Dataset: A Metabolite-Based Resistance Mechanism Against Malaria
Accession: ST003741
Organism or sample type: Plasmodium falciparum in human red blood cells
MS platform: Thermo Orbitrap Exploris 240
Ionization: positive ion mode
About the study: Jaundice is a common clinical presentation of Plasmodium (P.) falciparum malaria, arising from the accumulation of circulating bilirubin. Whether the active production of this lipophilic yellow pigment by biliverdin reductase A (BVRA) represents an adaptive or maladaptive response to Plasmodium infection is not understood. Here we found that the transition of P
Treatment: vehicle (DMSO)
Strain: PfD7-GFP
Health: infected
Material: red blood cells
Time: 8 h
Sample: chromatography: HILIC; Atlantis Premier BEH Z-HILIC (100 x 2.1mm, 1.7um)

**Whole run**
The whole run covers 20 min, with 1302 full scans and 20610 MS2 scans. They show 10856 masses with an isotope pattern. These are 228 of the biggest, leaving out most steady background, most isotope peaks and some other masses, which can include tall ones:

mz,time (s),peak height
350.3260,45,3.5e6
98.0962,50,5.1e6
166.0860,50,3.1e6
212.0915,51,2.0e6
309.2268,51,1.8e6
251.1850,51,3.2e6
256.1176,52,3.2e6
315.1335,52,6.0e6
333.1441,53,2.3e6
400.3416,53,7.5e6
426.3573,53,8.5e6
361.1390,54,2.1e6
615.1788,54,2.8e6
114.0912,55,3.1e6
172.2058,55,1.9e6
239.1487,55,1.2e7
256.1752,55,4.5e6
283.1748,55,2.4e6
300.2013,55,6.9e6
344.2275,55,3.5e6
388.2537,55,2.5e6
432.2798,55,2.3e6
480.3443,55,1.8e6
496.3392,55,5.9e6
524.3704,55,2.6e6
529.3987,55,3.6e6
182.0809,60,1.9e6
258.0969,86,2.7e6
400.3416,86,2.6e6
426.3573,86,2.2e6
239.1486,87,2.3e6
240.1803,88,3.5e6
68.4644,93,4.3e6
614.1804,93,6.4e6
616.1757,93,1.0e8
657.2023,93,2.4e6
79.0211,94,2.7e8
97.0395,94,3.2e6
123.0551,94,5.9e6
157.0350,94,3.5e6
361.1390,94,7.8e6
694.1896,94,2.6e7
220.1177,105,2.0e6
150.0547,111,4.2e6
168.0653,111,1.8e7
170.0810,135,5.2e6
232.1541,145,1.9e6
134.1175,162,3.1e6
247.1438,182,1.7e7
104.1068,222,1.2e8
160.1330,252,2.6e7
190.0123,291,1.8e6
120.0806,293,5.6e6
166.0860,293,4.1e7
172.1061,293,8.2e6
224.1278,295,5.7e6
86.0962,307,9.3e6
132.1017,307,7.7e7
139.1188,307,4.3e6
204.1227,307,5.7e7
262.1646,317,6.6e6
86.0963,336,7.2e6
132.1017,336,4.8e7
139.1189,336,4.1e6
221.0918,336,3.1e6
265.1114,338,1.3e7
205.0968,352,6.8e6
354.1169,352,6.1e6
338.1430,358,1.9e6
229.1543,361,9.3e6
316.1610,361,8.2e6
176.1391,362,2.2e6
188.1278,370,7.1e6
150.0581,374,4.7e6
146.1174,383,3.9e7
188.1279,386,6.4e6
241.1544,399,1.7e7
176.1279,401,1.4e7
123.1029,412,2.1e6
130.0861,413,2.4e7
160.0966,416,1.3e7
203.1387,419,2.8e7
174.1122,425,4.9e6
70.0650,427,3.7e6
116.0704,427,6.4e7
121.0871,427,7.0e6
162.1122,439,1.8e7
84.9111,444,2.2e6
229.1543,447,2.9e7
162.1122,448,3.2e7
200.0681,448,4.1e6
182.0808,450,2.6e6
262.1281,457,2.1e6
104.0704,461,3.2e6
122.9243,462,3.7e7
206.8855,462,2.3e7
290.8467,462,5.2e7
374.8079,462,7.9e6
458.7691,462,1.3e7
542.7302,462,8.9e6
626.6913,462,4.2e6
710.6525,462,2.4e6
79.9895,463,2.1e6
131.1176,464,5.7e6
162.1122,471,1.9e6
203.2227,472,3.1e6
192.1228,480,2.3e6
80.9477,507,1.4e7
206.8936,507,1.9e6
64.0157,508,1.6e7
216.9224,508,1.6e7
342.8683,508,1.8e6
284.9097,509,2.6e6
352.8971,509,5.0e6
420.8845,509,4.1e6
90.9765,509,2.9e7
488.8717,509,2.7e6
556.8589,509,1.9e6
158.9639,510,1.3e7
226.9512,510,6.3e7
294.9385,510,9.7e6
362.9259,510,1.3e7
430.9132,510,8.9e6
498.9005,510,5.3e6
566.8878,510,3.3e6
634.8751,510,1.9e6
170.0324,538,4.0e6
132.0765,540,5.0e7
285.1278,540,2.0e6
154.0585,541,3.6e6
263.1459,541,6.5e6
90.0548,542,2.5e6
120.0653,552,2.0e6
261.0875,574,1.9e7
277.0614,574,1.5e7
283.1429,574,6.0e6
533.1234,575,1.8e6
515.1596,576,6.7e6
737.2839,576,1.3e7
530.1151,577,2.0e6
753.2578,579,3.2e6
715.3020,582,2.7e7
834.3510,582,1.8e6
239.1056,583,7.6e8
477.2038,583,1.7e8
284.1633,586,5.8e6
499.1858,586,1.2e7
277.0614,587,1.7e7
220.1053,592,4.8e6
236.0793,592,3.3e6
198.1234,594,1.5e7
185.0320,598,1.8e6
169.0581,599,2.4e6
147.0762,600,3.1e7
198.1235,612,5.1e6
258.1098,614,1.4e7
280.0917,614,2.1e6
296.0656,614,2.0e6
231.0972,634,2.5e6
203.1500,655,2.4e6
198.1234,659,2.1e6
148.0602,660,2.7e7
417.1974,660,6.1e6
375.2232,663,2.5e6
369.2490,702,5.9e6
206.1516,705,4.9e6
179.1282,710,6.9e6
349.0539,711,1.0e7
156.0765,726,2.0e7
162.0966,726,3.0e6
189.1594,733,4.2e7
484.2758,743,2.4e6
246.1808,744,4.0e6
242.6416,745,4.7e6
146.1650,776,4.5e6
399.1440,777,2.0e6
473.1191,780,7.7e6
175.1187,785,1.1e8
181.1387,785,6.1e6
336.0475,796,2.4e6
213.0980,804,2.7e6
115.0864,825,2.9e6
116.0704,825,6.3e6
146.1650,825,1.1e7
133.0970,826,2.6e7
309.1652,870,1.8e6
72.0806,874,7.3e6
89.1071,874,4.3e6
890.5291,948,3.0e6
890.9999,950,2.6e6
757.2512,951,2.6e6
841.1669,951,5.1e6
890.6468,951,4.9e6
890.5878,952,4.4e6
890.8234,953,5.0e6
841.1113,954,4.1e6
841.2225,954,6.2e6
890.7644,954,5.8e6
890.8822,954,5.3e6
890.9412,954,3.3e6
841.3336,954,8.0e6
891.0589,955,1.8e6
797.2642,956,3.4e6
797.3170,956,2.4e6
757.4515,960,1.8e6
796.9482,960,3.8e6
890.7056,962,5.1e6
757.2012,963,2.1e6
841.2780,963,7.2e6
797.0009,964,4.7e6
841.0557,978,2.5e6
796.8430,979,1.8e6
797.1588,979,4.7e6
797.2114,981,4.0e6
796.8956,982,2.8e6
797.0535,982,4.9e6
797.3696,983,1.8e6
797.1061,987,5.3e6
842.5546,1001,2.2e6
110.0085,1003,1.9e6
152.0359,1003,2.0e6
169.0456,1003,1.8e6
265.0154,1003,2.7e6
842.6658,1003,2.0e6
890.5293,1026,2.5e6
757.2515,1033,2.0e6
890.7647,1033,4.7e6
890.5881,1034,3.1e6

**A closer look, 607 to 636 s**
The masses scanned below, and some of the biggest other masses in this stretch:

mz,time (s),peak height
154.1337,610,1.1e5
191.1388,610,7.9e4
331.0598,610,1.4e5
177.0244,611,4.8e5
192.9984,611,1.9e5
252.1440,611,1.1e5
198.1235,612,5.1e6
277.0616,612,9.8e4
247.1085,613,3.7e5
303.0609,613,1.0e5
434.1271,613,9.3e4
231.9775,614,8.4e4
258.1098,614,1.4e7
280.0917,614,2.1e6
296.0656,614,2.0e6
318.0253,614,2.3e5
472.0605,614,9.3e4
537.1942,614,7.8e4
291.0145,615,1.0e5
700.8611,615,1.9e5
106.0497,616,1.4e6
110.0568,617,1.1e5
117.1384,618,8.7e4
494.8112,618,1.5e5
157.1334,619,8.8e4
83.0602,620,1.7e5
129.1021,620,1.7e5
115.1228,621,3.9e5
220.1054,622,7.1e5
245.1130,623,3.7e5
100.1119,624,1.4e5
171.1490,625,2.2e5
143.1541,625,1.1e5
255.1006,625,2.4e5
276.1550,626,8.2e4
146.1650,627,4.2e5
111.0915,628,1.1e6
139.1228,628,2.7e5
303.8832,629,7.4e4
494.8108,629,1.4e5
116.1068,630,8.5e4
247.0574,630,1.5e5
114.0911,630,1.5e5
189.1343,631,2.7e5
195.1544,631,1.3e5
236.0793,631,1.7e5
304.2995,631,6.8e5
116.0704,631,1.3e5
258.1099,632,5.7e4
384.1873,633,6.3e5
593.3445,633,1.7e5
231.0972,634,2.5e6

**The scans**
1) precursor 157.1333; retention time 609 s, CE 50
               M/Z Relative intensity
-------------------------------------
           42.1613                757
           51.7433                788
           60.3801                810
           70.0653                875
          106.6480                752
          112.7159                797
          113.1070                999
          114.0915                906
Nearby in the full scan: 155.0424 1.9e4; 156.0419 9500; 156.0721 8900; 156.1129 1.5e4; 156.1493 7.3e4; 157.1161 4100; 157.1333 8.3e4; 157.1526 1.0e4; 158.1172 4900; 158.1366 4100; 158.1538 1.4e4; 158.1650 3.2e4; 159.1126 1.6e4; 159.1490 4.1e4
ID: Ion C8H17N2O+, likely [M+H]+ of C8H16N2O; structure open. Much of the strong signal is not assigned to this ion.

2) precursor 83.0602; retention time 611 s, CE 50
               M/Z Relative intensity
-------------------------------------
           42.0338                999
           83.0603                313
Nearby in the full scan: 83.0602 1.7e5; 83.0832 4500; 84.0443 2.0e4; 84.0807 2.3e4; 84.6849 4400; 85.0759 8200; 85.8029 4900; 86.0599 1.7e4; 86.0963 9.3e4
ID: Composition C4H7N2+; not identified further. This scan alone may not settle the call.
Annotated peaks: m/z 42.0338 C2H4N+; m/z 83.0603 C4H7N2+ (precursor)

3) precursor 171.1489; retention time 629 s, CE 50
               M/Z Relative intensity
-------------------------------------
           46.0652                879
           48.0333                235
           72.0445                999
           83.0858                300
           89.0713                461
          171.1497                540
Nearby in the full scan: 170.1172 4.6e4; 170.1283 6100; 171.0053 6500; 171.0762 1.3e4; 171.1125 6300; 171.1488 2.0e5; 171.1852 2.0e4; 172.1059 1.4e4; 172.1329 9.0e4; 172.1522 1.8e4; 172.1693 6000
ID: Best structure, with high confidence: 3-Cyclohexyl-1,1-dimethylurea, CN(C)C(=O)NC1CCCCC1 (C9H18N2O, [M+H]+). Likely class: Organic carbonic acids and derivatives.
Structure candidates for C9H18N2O [M+H]+, most likely first: 3-Cyclohexyl-1,1-dimethylurea, CN(C)C(=O)NC1CCCCC1 (0.91); something else (0.09)
Annotated peaks: m/z 46.0652 C2H8N+; m/z 72.0445 C3H6NO+; m/z 83.0858 C6H11+ (*C1CCCCC1); m/z 89.0713 C3H9N2O+; m/z 171.1497 C9H19N2O+ (precursor)

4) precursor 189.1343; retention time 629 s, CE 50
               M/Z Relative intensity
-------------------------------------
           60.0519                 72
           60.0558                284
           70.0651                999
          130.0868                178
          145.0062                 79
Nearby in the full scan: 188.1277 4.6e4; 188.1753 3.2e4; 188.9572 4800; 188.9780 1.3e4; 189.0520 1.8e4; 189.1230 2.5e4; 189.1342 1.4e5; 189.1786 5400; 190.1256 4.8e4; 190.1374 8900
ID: Ion C7H17N4O2+, likely [M+H]+ of C7H16N4O2; structure open. Likely class: Carboxylic acids and derivatives.
Structure candidates for C7H16N4O2 [M+H]+, most likely first: Arginine methyl ester, COC(=O)C(N)CCCN=C(N)N (0.22); something else (0.78)
Annotated peaks: m/z 70.0651 C4H8N+; m/z 130.0868 C6H12NO2+

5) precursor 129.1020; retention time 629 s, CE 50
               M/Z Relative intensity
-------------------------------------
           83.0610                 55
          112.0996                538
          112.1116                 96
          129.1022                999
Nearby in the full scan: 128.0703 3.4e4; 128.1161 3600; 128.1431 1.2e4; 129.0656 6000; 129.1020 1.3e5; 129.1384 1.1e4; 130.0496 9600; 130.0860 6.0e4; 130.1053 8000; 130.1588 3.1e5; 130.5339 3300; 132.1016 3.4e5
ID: Composition C6H13N2O+; not identified further.
Structure candidates for C6H12N2O [M+H]+, most likely first: 1-oxido-4-aza-1-azoniabicyclo[2.2.2]octane, [O-][N+]12CCN(CC1)CC2 (0.22); 6-hydroxy-1,6-diazabicyclo[3.2.1]octane, ON1CN2CCCC1C2 (0.04); something else (0.74)
Annotated peaks: m/z 83.0610 C4H7N2+; m/z 129.1022 C6H13N2O+ (precursor)

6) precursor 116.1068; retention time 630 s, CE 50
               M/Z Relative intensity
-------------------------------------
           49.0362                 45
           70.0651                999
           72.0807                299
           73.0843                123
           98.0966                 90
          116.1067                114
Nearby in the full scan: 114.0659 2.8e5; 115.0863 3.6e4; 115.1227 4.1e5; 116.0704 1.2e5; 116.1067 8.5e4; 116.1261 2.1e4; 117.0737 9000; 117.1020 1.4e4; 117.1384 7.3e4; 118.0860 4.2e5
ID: Composition C6H14NO+; not identified further.
Annotated peaks: m/z 70.0651 C4H8N+; m/z 72.0807 C4H10N+; m/z 98.0966 C6H12N+; m/z 116.1067 C6H14NO+ (precursor)

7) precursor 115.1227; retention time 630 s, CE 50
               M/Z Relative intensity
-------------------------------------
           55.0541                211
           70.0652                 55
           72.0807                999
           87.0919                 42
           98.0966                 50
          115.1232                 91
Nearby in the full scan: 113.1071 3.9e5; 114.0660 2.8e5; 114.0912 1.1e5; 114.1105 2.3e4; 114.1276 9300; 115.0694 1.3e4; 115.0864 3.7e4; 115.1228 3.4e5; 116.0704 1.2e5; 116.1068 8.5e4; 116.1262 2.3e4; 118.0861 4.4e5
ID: Ion C6H15N2+, likely [M+H]+ of C6H14N2; structure open.
Structure candidates for C6H14N2 [M+H]+, most likely first: 2,4,5-trimethylimidazolidine, CC1NC(C)C(C)N1 (0.05); 2-methyl-1,3-diazepane, CC1NCCCCN1 (0.04); N'-ethenylbutane-1,4-diamine, C=CNCCCCN (0.04); 2-(aziridin-1-yl)-2-methylpropan-1-amine, CC(C)(CN)N1CC1 (0.03); something else (0.84)
Annotated peaks: m/z 55.0541 C4H7+; m/z 70.0652 C4H8N+; m/z 72.0807 C4H10N+; m/z 87.0919 C4H11N2+; m/z 98.0966 C6H12N+; m/z 115.1232 C6H15N2+ (precursor)

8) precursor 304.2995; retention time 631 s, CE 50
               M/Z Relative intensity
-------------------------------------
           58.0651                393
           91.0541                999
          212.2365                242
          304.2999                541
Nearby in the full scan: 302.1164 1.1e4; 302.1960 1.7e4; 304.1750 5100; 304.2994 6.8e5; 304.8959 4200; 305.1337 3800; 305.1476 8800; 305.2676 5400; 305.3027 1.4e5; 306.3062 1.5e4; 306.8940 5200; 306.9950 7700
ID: [M]+ of C21H38N: Benzododecinium, CCCCCCCCCCCC[N+](C)(C)Cc1ccccc1, or an isomer much like it. Likely class: Benzene and substituted derivatives.
Annotated peaks: m/z 58.0651 C3H8N+; m/z 91.0541 C7H7+; m/z 212.2365 C14H30N+; m/z 304.2999 C21H38N+ (precursor)

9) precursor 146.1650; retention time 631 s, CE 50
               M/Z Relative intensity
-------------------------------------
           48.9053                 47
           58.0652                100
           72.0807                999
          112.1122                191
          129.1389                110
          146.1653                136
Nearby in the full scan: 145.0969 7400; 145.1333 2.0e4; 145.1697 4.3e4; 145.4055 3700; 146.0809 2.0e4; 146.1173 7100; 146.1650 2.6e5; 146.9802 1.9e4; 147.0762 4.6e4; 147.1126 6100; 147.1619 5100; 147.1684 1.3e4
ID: Best structure, with high confidence: spermidine, NCCCCNCCCN (C7H19N3, [M+H]+).
Structure candidates for C7H19N3 [M+H]+, most likely first: spermidine, NCCCCNCCCN (0.91); something else (0.09)
Annotated peaks: m/z 58.0652 C3H8N+; m/z 72.0807 C4H10N+ (*CCCCN); m/z 129.1389 C7H17N2+; m/z 146.1653 C7H20N3+ (precursor)

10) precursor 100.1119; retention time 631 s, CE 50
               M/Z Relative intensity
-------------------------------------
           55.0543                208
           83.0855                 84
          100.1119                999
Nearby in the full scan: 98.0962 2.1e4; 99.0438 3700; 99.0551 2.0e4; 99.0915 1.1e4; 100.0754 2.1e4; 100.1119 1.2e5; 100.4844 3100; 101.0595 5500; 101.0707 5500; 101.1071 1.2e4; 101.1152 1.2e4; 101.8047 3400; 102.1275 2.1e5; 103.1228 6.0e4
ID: Composition C6H14N+; not identified further.
Annotated peaks: m/z 55.0543 C4H7+; m/z 83.0855 C6H11+; m/z 100.1119 C6H14N+ (precursor)

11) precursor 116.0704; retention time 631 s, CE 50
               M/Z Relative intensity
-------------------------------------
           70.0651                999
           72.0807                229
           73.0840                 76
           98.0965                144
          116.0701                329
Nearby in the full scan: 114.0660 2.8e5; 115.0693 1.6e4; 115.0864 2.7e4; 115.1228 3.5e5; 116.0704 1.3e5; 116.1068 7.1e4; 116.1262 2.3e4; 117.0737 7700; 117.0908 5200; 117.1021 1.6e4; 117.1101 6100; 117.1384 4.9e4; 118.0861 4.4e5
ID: Best structure, with high confidence: Proline, O=C(O)C1CCCN1 (C5H9NO2, [M+H]+). Likely class: Carboxylic acids and derivatives.
Structure candidates for C5H9NO2 [M+H]+, most likely first: Proline, O=C(O)C1CCCN1 (0.95); something else (0.05)
Annotated peaks: m/z 70.0651 C4H8N+ pyrrolinium (proline/pyrrolidine immonium); m/z 72.0807 C4H10N+; m/z 116.0701 C5H10NO2+ (precursor)

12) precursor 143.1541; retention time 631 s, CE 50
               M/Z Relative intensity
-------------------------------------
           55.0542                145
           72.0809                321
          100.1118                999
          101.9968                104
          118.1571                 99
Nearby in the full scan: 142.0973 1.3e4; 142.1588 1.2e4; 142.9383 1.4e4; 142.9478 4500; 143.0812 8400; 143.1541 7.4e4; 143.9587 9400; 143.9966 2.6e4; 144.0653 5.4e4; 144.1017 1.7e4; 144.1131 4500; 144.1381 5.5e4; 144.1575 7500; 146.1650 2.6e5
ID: Composition C8H19N2+; not identified further.
Annotated peaks: m/z 55.0542 C4H7+; m/z 72.0809 C4H10N+; m/z 100.1118 C6H14N+

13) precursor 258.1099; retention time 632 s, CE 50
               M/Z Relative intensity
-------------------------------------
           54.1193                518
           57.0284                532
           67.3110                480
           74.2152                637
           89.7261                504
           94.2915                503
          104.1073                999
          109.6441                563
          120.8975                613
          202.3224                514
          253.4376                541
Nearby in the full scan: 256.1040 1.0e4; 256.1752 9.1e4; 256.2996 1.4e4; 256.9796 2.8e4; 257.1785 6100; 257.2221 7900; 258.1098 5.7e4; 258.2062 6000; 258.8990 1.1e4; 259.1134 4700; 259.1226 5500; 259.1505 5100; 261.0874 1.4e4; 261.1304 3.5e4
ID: Best ion formula, uncertain: C8H21NO6P+. Much of the strong signal is not assigned to this ion.

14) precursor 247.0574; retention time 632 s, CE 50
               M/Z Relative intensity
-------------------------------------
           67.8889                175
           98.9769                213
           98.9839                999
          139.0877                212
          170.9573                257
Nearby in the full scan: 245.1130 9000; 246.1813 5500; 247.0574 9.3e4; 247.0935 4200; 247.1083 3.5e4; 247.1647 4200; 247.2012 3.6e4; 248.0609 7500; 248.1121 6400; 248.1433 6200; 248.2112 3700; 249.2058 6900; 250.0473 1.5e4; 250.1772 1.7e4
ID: Composition C6H16O8P+; not identified further.
Structure candidates for C6H15O8P [M+H]+, most likely first: glycero-3-phospho-(1'-glycerol), O=P(O)(OCC(O)CO)OCC(O)CO (0.43); O=P(O)(OCC(O)CO)OC(CO)CO (0.05); something else (0.52)
Annotated peaks: m/z 98.9839 H4O4P+

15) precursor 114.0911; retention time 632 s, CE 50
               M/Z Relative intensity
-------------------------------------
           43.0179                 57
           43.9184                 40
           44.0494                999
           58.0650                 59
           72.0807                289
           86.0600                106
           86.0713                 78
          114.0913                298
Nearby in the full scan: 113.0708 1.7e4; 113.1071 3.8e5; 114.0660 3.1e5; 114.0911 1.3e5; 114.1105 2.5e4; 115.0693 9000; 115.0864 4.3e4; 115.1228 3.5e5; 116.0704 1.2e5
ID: Composition C6H12NO+; not identified further.
Annotated peaks: m/z 43.0179 C2H3O+; m/z 44.0494 C2H6N+; m/z 58.0650 C3H8N+; m/z 72.0807 C4H10N+; m/z 86.0600 C4H8NO+; m/z 114.0913 C6H12NO+ (precursor)

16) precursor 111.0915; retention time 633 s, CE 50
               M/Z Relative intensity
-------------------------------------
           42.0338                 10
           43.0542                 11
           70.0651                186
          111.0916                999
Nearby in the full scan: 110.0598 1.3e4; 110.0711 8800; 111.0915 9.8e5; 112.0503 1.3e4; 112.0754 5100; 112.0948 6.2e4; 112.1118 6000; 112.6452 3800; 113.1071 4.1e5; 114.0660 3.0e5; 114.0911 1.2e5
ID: Composition C6H11N2+; not identified further.
Annotated peaks: m/z 42.0338 C2H4N+; m/z 43.0542 C3H7+; m/z 70.0651 C4H8N+; m/z 111.0916 C6H11N2+ (precursor)

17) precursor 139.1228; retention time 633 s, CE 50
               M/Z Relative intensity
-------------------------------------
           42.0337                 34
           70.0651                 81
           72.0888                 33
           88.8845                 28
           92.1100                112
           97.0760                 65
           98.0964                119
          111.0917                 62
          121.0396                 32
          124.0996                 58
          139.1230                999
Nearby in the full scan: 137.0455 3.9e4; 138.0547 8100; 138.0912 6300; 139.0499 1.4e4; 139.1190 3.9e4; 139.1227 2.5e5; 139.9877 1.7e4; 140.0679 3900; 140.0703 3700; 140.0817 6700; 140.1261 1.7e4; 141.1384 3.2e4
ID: Composition C8H15N2+; not identified further.
Annotated peaks: m/z 42.0337 C2H4N+; m/z 70.0651 C4H8N+; m/z 97.0760 C5H9N2+; m/z 98.0964 C6H12N+; m/z 111.0917 C6H11N2+; m/z 139.1230 C8H15N2+ (precursor)

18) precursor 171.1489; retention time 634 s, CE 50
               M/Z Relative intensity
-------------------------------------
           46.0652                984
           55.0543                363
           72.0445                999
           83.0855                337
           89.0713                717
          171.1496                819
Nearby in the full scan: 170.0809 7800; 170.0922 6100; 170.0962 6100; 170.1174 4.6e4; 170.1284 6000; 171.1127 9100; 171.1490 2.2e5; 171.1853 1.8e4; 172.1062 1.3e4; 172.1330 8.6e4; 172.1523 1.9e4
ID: Best structure, with high confidence: 3-Cyclohexyl-1,1-dimethylurea, CN(C)C(=O)NC1CCCCC1 (C9H18N2O, [M+H]+). Likely class: Organic carbonic acids and derivatives.
Structure candidates for C9H18N2O [M+H]+, most likely first: 3-Cyclohexyl-1,1-dimethylurea, CN(C)C(=O)NC1CCCCC1 (0.92); something else (0.08)
Annotated peaks: m/z 46.0652 C2H8N+; m/z 55.0543 C4H7+; m/z 72.0445 C3H6NO+; m/z 83.0855 C6H11+ (*C1CCCCC1); m/z 89.0713 C3H9N2O+; m/z 171.1496 C9H19N2O+ (precursor)

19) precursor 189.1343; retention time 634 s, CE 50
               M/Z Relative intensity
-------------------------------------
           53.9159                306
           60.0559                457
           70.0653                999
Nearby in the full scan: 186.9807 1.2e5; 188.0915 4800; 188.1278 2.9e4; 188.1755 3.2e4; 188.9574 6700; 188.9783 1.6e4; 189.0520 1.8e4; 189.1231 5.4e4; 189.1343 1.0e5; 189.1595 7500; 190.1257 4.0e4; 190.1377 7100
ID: Composition C7H17N4O2+; not identified further.
Structure candidates for C7H16N4O2 [M+H]+, most likely first: Arginine methyl ester, COC(=O)C(N)CCCN=C(N)N (0.13); something else (0.87)
Annotated peaks: m/z 70.0653 C4H8N+

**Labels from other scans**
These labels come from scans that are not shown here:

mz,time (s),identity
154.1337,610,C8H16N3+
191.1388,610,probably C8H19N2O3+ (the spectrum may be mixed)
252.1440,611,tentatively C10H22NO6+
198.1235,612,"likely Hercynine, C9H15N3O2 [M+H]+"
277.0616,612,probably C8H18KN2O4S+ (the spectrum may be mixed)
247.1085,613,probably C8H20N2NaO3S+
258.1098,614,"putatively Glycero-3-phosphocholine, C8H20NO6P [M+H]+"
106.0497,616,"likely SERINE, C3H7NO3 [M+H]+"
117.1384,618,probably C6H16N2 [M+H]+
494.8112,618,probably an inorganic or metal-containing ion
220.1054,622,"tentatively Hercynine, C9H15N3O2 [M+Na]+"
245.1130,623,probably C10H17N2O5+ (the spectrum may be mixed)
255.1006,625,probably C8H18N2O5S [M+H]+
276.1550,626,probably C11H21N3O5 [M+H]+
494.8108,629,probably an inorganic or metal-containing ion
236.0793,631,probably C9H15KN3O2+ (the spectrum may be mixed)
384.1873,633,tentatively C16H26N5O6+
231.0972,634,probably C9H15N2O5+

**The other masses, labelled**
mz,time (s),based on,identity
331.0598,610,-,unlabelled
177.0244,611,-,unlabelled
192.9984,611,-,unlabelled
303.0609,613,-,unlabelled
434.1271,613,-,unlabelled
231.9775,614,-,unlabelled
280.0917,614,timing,probably [M+Na]+ of the molecule that gives 258.1098 (putatively Glycero-3-phosphocholine)
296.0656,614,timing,probably [M+K]+ of the molecule that gives 258.1098 (putatively Glycero-3-phosphocholine)
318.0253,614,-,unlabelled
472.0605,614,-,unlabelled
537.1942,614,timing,probably [2M+Na]+ of the molecule that gives 258.1098 (putatively Glycero-3-phosphocholine)
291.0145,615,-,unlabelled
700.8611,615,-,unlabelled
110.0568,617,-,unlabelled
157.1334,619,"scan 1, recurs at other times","probably C8H16N2O [M+H]+ (the spectrum may be mixed) (perhaps background, or a peak's tail)"
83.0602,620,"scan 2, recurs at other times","probably C4H7N2+ (perhaps background, or a peak's tail)"
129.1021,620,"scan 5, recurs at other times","C6H13N2O+ (perhaps background, or a peak's tail)"
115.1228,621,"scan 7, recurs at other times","probably C6H14N2 [M+H]+ (perhaps background, or a peak's tail)"
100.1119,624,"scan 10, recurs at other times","C6H14N+ (perhaps background, or a peak's tail)"
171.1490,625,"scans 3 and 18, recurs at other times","3-Cyclohexyl-1,1-dimethylurea, C9H18N2O [M+H]+ (perhaps background, or a peak's tail)"
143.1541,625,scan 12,C8H19N2+
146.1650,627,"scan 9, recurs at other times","spermidine, C7H19N3 [M+H]+ (perhaps background, or a peak's tail)"
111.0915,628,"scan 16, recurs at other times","C6H11N2+ (perhaps background, or a peak's tail)"
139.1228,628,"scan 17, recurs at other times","C8H15N2+ (perhaps background, or a peak's tail)"
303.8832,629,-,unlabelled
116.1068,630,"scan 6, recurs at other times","C6H14NO+ (perhaps background, or a peak's tail)"
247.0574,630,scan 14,C6H16O8P+
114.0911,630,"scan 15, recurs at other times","C6H12NO+ (perhaps background, or a peak's tail)"
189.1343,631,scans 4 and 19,probably C7H16N4O2 [M+H]+
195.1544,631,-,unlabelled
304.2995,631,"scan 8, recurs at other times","Benzododecinium or an isomer, C21H38N [M]+, usually a lab contaminant (perhaps background, or a peak's tail)"
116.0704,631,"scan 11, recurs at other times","Proline, C5H9NO2 [M+H]+ (perhaps background, or a peak's tail)"
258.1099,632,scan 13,tentatively C8H21NO6P+ (the spectrum may be mixed)
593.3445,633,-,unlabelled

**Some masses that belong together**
- At 614 s, 4 masses probably come from one molecule, putatively Glycero-3-phosphocholine (C8H20NO6P): 258.1098 [M+H]+, 280.0917 [M+Na]+, 296.0656 [M+K]+ and 537.1942 [2M+Na]+.